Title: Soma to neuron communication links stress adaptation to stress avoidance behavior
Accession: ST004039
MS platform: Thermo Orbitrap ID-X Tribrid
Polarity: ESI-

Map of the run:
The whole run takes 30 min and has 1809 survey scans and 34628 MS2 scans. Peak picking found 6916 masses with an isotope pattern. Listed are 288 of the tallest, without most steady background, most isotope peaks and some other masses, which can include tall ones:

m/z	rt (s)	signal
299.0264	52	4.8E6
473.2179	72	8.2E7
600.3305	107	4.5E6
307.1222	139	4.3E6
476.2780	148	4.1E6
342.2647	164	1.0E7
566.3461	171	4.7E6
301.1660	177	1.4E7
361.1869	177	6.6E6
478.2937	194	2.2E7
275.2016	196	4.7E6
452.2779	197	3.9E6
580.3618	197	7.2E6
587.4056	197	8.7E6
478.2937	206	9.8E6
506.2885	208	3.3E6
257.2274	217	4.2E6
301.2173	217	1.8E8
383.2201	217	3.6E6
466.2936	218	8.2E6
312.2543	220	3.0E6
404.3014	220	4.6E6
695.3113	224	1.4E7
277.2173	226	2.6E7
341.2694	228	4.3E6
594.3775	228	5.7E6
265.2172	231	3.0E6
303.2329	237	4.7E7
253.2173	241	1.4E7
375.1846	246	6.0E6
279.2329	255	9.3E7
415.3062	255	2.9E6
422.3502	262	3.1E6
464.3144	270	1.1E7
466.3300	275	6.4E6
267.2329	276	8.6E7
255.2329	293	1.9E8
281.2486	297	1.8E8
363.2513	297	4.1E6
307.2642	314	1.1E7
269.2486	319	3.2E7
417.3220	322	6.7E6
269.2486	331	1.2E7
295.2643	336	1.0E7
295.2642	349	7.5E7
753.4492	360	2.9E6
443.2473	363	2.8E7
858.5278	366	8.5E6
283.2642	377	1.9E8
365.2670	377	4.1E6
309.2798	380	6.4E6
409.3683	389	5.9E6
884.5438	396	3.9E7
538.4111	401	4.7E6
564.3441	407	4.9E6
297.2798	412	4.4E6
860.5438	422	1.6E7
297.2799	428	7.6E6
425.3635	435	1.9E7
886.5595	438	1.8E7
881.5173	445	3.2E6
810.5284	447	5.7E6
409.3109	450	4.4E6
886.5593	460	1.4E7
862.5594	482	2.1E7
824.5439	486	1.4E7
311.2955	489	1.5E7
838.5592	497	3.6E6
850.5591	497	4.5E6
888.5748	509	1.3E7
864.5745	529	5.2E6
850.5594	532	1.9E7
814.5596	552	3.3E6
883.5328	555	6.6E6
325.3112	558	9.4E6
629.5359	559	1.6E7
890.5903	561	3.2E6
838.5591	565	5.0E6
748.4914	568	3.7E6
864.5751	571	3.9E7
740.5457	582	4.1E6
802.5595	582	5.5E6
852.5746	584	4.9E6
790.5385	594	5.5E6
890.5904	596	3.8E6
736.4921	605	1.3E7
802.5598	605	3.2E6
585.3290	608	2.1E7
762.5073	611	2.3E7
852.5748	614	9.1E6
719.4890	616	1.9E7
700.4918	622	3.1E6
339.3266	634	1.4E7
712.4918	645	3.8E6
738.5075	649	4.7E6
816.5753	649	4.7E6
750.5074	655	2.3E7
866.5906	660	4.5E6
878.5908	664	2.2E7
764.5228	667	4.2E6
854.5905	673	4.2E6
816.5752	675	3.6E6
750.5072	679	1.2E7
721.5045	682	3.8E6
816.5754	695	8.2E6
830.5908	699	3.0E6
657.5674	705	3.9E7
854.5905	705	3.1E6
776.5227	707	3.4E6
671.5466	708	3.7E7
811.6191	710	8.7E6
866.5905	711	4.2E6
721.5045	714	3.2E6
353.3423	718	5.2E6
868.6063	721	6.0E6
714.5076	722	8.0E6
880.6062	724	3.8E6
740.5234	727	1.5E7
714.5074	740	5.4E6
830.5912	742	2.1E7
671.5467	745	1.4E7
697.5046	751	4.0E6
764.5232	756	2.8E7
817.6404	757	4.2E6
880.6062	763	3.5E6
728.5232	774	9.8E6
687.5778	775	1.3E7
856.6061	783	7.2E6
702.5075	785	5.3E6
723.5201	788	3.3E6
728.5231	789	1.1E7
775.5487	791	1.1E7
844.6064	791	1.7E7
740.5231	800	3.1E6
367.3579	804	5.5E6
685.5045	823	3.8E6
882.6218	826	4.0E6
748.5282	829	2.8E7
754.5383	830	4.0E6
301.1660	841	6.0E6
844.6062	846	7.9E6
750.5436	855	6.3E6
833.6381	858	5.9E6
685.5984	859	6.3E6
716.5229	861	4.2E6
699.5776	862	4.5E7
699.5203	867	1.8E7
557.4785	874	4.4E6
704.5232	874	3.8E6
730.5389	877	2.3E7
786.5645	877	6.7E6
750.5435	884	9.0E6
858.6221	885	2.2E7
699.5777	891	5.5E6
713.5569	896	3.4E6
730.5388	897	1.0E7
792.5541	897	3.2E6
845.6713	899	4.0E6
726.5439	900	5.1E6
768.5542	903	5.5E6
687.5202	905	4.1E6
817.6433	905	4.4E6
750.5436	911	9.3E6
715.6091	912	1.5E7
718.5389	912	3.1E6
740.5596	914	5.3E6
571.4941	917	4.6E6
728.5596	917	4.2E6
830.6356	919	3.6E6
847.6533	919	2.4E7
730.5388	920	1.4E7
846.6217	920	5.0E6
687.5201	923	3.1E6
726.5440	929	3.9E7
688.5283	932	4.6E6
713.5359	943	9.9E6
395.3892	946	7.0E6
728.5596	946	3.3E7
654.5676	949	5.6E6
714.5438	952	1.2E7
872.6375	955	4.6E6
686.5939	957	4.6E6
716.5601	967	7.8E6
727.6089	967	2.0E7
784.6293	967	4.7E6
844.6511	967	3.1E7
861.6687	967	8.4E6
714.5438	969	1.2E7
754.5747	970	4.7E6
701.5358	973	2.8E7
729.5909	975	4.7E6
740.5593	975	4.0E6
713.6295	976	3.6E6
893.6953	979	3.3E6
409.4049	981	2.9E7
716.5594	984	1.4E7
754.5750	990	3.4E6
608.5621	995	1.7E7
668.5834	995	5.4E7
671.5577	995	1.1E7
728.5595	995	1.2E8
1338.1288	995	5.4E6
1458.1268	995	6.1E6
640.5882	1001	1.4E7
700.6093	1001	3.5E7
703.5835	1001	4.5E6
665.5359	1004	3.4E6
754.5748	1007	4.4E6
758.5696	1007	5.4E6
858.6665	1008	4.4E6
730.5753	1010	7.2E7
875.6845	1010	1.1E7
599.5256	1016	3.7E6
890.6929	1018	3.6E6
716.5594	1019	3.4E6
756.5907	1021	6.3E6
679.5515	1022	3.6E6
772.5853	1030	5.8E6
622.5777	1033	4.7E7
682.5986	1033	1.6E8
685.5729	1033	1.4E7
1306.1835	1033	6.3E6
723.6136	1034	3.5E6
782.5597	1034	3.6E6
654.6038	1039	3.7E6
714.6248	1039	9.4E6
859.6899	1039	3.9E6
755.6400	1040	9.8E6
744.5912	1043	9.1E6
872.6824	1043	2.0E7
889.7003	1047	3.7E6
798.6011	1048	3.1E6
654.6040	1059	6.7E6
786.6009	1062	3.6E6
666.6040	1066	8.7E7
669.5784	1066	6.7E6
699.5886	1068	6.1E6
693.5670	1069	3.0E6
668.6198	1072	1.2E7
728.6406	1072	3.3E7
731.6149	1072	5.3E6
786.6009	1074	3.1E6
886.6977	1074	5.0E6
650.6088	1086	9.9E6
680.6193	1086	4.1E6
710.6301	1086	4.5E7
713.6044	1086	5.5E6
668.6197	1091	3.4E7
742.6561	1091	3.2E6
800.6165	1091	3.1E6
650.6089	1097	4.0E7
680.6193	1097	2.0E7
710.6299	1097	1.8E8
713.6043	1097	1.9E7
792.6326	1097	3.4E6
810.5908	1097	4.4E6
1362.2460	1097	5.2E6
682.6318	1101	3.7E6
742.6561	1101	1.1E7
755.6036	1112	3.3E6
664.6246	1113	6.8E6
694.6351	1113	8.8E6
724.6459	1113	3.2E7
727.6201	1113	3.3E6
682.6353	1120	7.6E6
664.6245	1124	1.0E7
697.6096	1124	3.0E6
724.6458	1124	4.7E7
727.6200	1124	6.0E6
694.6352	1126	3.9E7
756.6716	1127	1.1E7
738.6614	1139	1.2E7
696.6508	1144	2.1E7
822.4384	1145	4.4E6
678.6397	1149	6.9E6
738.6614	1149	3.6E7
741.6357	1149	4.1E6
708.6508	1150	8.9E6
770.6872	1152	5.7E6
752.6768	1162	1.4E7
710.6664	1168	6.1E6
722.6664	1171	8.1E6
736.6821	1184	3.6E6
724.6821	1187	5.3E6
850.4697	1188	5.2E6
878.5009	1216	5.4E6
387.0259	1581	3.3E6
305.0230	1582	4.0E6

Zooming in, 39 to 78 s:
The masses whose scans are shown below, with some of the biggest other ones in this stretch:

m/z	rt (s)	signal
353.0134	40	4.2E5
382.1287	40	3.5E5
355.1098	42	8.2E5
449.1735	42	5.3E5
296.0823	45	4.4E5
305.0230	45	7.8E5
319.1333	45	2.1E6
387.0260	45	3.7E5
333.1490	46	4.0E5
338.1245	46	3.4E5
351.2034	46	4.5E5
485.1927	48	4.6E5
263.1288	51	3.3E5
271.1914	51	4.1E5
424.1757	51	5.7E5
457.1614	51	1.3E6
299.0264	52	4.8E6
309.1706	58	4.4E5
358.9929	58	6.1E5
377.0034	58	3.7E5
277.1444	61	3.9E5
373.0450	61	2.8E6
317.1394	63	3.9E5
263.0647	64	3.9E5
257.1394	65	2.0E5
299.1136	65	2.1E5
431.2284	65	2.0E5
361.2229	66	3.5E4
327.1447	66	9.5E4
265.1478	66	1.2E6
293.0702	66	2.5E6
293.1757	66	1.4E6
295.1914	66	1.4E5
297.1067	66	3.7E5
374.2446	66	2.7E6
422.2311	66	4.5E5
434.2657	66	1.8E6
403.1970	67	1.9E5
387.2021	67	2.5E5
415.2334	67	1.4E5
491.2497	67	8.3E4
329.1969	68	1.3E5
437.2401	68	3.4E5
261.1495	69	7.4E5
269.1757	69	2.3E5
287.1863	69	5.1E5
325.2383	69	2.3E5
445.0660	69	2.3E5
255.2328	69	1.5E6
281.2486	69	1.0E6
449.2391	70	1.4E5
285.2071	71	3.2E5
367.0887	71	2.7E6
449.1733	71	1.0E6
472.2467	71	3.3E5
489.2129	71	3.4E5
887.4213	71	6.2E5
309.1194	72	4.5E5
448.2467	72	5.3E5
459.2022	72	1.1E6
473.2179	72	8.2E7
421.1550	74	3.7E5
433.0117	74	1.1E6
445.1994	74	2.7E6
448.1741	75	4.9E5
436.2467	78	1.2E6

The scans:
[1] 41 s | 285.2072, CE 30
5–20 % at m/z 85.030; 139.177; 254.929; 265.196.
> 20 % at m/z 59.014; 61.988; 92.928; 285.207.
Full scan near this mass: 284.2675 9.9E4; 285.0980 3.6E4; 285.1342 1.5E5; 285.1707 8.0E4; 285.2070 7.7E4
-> Tentative composition C16H29O4-. Estimated probability 0.82. The spectrum may be mixed.
Peak assignments:
  59.014 C2H3O2-
  85.030 C4H5O2-
  285.207 C16H29O4- (precursor)

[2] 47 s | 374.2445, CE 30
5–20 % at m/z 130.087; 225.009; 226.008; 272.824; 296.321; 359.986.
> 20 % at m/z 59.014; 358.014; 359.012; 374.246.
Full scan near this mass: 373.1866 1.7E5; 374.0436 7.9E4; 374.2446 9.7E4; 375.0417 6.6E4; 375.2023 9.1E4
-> Probably not a sample metabolite as such: magnesium adduct ion, MgC17H38N2O3S-. Estimated probability 0.55. The spectrum may be mixed.

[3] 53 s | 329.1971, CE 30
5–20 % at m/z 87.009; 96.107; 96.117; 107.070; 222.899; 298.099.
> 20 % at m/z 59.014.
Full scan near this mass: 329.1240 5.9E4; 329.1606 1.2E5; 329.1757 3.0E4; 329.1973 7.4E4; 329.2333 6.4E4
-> Tentative composition C17H29O6-. This scan alone may not settle the call. Estimated probability 0.88. The spectrum may be mixed.
Peak assignments:
  59.014 C2H3O2-
  87.009 C3H3O3-

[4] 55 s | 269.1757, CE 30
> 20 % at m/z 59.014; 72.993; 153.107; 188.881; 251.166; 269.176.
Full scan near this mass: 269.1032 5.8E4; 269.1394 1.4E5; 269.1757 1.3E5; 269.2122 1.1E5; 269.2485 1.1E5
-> Likely formula C15H26O4 ([M-H]-, ion C15H25O4-). Estimated probability 0.74. The spectrum may be mixed.
Peak assignments:
  59.014 C2H3O2-
  72.993 C2HO3-
  251.166 C15H23O3-
  269.176 C15H25O4- (precursor)

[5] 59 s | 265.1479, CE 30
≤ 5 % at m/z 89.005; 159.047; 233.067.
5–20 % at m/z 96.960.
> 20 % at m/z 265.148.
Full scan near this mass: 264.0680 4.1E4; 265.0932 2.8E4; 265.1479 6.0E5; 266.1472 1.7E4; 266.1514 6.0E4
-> Tentative composition C12H25O4S-. Estimated probability 0.68.
Ranked candidates for C12H26O4S [M-H]-:
  0.26 Dodecyl sulfate, CCCCCCCCCCCCOS(=O)(=O)O
  0.74 something else
Peak assignments:
  96.960 HO4S-
  265.148 C12H25O4S- (precursor)

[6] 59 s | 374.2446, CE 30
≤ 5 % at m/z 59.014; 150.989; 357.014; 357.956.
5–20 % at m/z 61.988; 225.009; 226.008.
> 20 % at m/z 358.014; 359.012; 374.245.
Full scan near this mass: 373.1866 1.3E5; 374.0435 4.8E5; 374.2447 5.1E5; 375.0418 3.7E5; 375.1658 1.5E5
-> Probably not a sample metabolite as such: magnesium adduct ion, MgC17H38N2O3S-. Estimated probability 0.55. The spectrum may be mixed.

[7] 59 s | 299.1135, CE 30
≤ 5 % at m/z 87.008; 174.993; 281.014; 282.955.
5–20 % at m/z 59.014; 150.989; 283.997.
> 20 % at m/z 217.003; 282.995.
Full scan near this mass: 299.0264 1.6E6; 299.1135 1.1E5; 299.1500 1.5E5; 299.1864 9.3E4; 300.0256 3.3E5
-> Tentative composition C14H19O7-. Another ion of the same compound would help confirm this. The spectrum may be mixed.

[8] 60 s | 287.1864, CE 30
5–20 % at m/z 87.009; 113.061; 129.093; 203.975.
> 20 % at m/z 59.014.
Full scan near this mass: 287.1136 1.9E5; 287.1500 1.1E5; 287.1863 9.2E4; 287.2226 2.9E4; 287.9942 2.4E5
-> The ion is C15H27O5-. This scan alone may not settle the call. Estimated probability 0.97. The spectrum may be mixed.
Peak assignments:
  59.014 C2H3O2-
  87.009 C3H3O3-
  113.061 C6H9O2-

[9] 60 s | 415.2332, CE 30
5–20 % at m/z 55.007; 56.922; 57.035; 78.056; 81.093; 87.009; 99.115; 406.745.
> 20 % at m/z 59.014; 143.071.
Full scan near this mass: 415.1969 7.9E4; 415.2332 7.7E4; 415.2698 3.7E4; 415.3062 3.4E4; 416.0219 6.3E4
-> The ion is C21H35O8-. Estimated probability 0.98.
Peak assignments:
  57.035 C3H5O-
  59.014 C2H3O2-
  87.009 C3H3O3-
  143.071 C7H11O3-

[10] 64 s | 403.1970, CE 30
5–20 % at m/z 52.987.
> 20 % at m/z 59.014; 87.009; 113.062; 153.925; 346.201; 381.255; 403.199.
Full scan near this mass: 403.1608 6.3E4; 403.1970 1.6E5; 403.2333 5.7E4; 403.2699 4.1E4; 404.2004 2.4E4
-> The ion is C19H31O9-. Estimated probability 0.96.
Peak assignments:
  59.014 C2H3O2-
  87.009 C3H3O3-
  113.062 C6H9O2-
  403.199 C19H31O9- (precursor)

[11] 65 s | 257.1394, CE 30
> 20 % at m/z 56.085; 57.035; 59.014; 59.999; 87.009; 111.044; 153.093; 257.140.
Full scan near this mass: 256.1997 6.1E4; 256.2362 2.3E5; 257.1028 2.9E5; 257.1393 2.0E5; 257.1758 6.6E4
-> The ion is C13H21O5-. Estimated probability 0.99.
Peak assignments:
  57.035 C3H5O-
  59.014 C2H3O2-
  87.009 C3H3O3-
  111.044 C6H7O2-
  153.093 C9H13O2-
  257.140 C13H21O5- (precursor)

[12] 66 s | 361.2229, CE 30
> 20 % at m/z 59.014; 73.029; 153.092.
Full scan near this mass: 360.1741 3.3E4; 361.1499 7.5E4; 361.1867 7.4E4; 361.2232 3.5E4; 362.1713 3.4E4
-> The ion is C18H33O7-. Estimated probability 0.96.
Peak assignments:
  59.014 C2H3O2-
  73.029 C3H5O2-
  153.092 C9H13O2-

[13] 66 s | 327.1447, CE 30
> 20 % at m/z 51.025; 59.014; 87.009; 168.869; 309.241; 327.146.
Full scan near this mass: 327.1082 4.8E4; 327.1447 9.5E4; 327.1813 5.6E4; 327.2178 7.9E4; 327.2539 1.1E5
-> The ion is C16H23O7-. Estimated probability 0.91.
Peak assignments:
  51.025 C4H3-
  59.014 C2H3O2-
  87.009 C3H3O3-
  327.146 C16H23O7- (precursor)

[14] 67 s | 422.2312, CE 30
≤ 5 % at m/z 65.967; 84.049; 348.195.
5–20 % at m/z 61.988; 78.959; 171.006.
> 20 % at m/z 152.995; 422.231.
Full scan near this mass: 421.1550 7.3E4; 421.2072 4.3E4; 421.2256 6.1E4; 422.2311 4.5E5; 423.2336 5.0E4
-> Tentative composition C19H37NO7P-. Estimated probability 0.62.
Peak assignments:
  78.959 O3P-
  152.995 C3H6O5P-
  171.006 C3H8O6P-
  348.195 C16H31NO5P-
  422.231 C19H37NO7P- (precursor)

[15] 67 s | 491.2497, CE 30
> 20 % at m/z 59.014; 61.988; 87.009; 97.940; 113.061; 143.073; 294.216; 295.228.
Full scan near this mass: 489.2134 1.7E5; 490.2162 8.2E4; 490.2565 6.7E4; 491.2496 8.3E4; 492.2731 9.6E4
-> The ion is C23H39O11-. Another ion of the same compound would help confirm this. Estimated probability 0.91.
Peak assignments:
  59.014 C2H3O2-
  87.009 C3H3O3-
  113.061 C6H9O2-
  295.228 C18H31O3-

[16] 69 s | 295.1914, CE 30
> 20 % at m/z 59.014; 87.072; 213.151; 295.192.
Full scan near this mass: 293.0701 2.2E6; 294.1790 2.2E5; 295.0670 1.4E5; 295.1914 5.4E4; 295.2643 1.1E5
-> Likely formula C17H28O4 ([M-H]-, ion C17H27O4-). Estimated probability 0.71. The spectrum may be mixed.
Peak assignments:
  59.014 C2H3O2-
  213.151 C12H21O3-
  295.192 C17H27O4- (precursor)

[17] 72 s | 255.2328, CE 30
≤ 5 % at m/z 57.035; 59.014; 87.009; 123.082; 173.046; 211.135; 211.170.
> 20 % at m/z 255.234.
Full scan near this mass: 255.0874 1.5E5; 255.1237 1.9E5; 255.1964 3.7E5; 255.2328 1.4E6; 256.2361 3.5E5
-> Likely formula C16H32O2 ([M-H]-, ion C16H31O2-).

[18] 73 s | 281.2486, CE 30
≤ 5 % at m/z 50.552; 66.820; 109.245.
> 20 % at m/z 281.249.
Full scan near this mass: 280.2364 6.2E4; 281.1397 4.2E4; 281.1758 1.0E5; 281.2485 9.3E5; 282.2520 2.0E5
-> The ion is C18H33O2-. This scan alone may not settle the call.

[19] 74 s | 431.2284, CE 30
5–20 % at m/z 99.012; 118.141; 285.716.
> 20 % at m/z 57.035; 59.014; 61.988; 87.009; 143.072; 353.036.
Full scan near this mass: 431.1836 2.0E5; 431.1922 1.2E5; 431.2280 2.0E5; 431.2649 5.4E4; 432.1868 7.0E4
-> The ion is C21H35O9-. This scan alone may not settle the call. Much of the strong signal is not assigned to this ion. The spectrum may be mixed.

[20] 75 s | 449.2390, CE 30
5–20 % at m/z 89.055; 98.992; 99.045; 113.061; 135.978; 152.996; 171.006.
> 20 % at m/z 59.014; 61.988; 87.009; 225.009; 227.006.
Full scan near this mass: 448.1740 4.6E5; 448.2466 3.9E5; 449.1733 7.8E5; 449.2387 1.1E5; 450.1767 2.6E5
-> The ion is C21H37O10-. Another ion of the same compound would help confirm this. Much of the strong signal is not assigned to this ion. The spectrum may be mixed.

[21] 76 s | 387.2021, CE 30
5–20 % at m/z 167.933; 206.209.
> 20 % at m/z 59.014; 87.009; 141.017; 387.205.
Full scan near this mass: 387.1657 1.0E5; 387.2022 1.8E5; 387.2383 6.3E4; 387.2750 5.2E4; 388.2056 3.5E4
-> Tentative composition C19H31O8-. Estimated probability 0.90. The spectrum may be mixed.
Peak assignments:
  59.014 C2H3O2-
  87.009 C3H3O3-
  387.205 C19H31O8- (precursor)

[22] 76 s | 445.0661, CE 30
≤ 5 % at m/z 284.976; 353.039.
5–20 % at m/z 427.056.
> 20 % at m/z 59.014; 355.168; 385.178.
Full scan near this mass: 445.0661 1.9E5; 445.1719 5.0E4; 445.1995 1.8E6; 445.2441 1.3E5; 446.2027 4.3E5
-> No confident match or formula. The spectrum may be mixed.

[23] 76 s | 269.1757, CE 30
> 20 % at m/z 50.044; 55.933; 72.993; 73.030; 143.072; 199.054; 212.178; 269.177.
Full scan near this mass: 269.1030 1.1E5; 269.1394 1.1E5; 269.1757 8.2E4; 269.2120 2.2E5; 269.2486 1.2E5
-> Tentative composition C15H25O4-. Estimated probability 0.65. The spectrum may be mixed.
Peak assignments:
  72.993 C2HO3-
  73.030 C3H5O2-
  143.072 C7H11O3-
  269.177 C15H25O4- (precursor)

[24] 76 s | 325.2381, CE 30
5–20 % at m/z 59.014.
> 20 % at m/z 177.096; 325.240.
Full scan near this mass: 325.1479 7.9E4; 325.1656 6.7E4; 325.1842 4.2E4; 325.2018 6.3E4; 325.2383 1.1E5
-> Tentative composition C19H33O4-. This scan alone may not settle the call. The spectrum may be mixed.

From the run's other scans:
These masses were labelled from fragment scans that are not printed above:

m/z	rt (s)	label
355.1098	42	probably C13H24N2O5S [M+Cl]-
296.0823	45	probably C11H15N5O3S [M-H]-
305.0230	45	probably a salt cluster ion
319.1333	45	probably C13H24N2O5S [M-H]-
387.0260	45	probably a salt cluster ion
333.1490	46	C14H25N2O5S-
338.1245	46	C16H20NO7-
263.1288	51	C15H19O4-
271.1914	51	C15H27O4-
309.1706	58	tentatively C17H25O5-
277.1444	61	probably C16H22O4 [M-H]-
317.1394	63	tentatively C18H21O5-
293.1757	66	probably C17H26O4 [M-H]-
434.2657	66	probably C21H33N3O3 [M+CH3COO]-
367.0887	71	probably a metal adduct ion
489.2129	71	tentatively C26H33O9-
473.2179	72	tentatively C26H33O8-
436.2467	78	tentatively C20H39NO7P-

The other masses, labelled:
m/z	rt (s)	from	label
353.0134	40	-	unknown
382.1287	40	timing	probably [M+NO3]- of the molecule that gives 355.1098 (C13H24N2O5S)
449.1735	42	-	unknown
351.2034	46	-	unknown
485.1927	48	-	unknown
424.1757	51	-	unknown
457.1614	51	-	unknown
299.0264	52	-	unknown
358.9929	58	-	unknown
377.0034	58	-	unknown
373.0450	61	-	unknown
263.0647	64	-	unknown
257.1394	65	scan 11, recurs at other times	C13H21O5- (perhaps background, or a peak's tail)
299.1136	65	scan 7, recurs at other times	tentatively C14H19O7- (the spectrum may be mixed) (perhaps background, or a peak's tail)
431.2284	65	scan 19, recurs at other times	probably C21H35O9- (the spectrum may be mixed) (perhaps background, or a peak's tail)
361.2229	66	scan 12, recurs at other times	C18H33O7- (perhaps background, or a peak's tail)
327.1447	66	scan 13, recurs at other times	C16H23O7- (perhaps background, or a peak's tail)
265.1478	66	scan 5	tentatively C12H25O4S-
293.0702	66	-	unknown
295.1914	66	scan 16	probably C17H28O4 [M-H]- (the spectrum may be mixed)
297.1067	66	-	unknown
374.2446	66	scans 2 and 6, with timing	probably [M-H]- of the molecule that gives 434.2657 (C21H33N3O3)
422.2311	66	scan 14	tentatively C19H37NO7P-
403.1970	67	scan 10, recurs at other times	C19H31O9- (perhaps background, or a peak's tail)
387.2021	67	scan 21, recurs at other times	tentatively C19H31O8- (the spectrum may be mixed) (perhaps background, or a peak's tail)
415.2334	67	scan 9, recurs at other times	C21H35O8- (perhaps background, or a peak's tail)
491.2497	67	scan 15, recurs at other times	probably C23H39O11- (perhaps background, or a peak's tail)
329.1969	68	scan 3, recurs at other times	tentatively C17H29O6- (the spectrum may be mixed) (perhaps background, or a peak's tail)
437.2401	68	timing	probably [M+NO3]- of the molecule that gives 434.2657 (C21H33N3O3)
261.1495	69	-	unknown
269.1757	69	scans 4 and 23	probably C15H26O4 [M-H]- (the spectrum may be mixed)
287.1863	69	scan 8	probably C15H27O5- (the spectrum may be mixed)
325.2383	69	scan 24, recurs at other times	tentatively C19H33O4- (the spectrum may be mixed) (perhaps background, or a peak's tail)
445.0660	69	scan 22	unknown
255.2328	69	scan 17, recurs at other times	probably C16H32O2 [M-H]- (perhaps background, or a peak's tail)
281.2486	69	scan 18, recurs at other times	probably C18H33O2- (perhaps background, or a peak's tail)
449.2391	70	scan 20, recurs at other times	probably C21H37O10- (the spectrum may be mixed) (perhaps background, or a peak's tail)
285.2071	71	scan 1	tentatively C16H29O4- (the spectrum may be mixed)
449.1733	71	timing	probably [M+Cl]- of the molecule that gives 473.2179 (tentatively C24H30O6)
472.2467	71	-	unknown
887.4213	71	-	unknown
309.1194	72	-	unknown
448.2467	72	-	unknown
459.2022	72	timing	probably [M+HCOO]- of the molecule that gives 473.2179 (tentatively C24H30O6)
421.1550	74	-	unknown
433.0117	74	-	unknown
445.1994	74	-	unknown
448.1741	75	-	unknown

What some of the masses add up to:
- At 42 s, 2 masses probably come from one molecule, C13H24N2O5S: 355.1098 [M+Cl]- and 382.1287 [M+NO3]-.
- At 66 s, 3 masses probably come from one molecule, C21H33N3O3: 434.2657 [M+CH3COO]-, 374.2446 [M-H]- and 437.2401 [M+NO3]-.
- At 72 s, 3 masses probably come from one molecule, C24H30O6: 473.2179 [M+CH3COO]-, 459.2022 [M+HCOO]- and 449.1733 [M+Cl]-.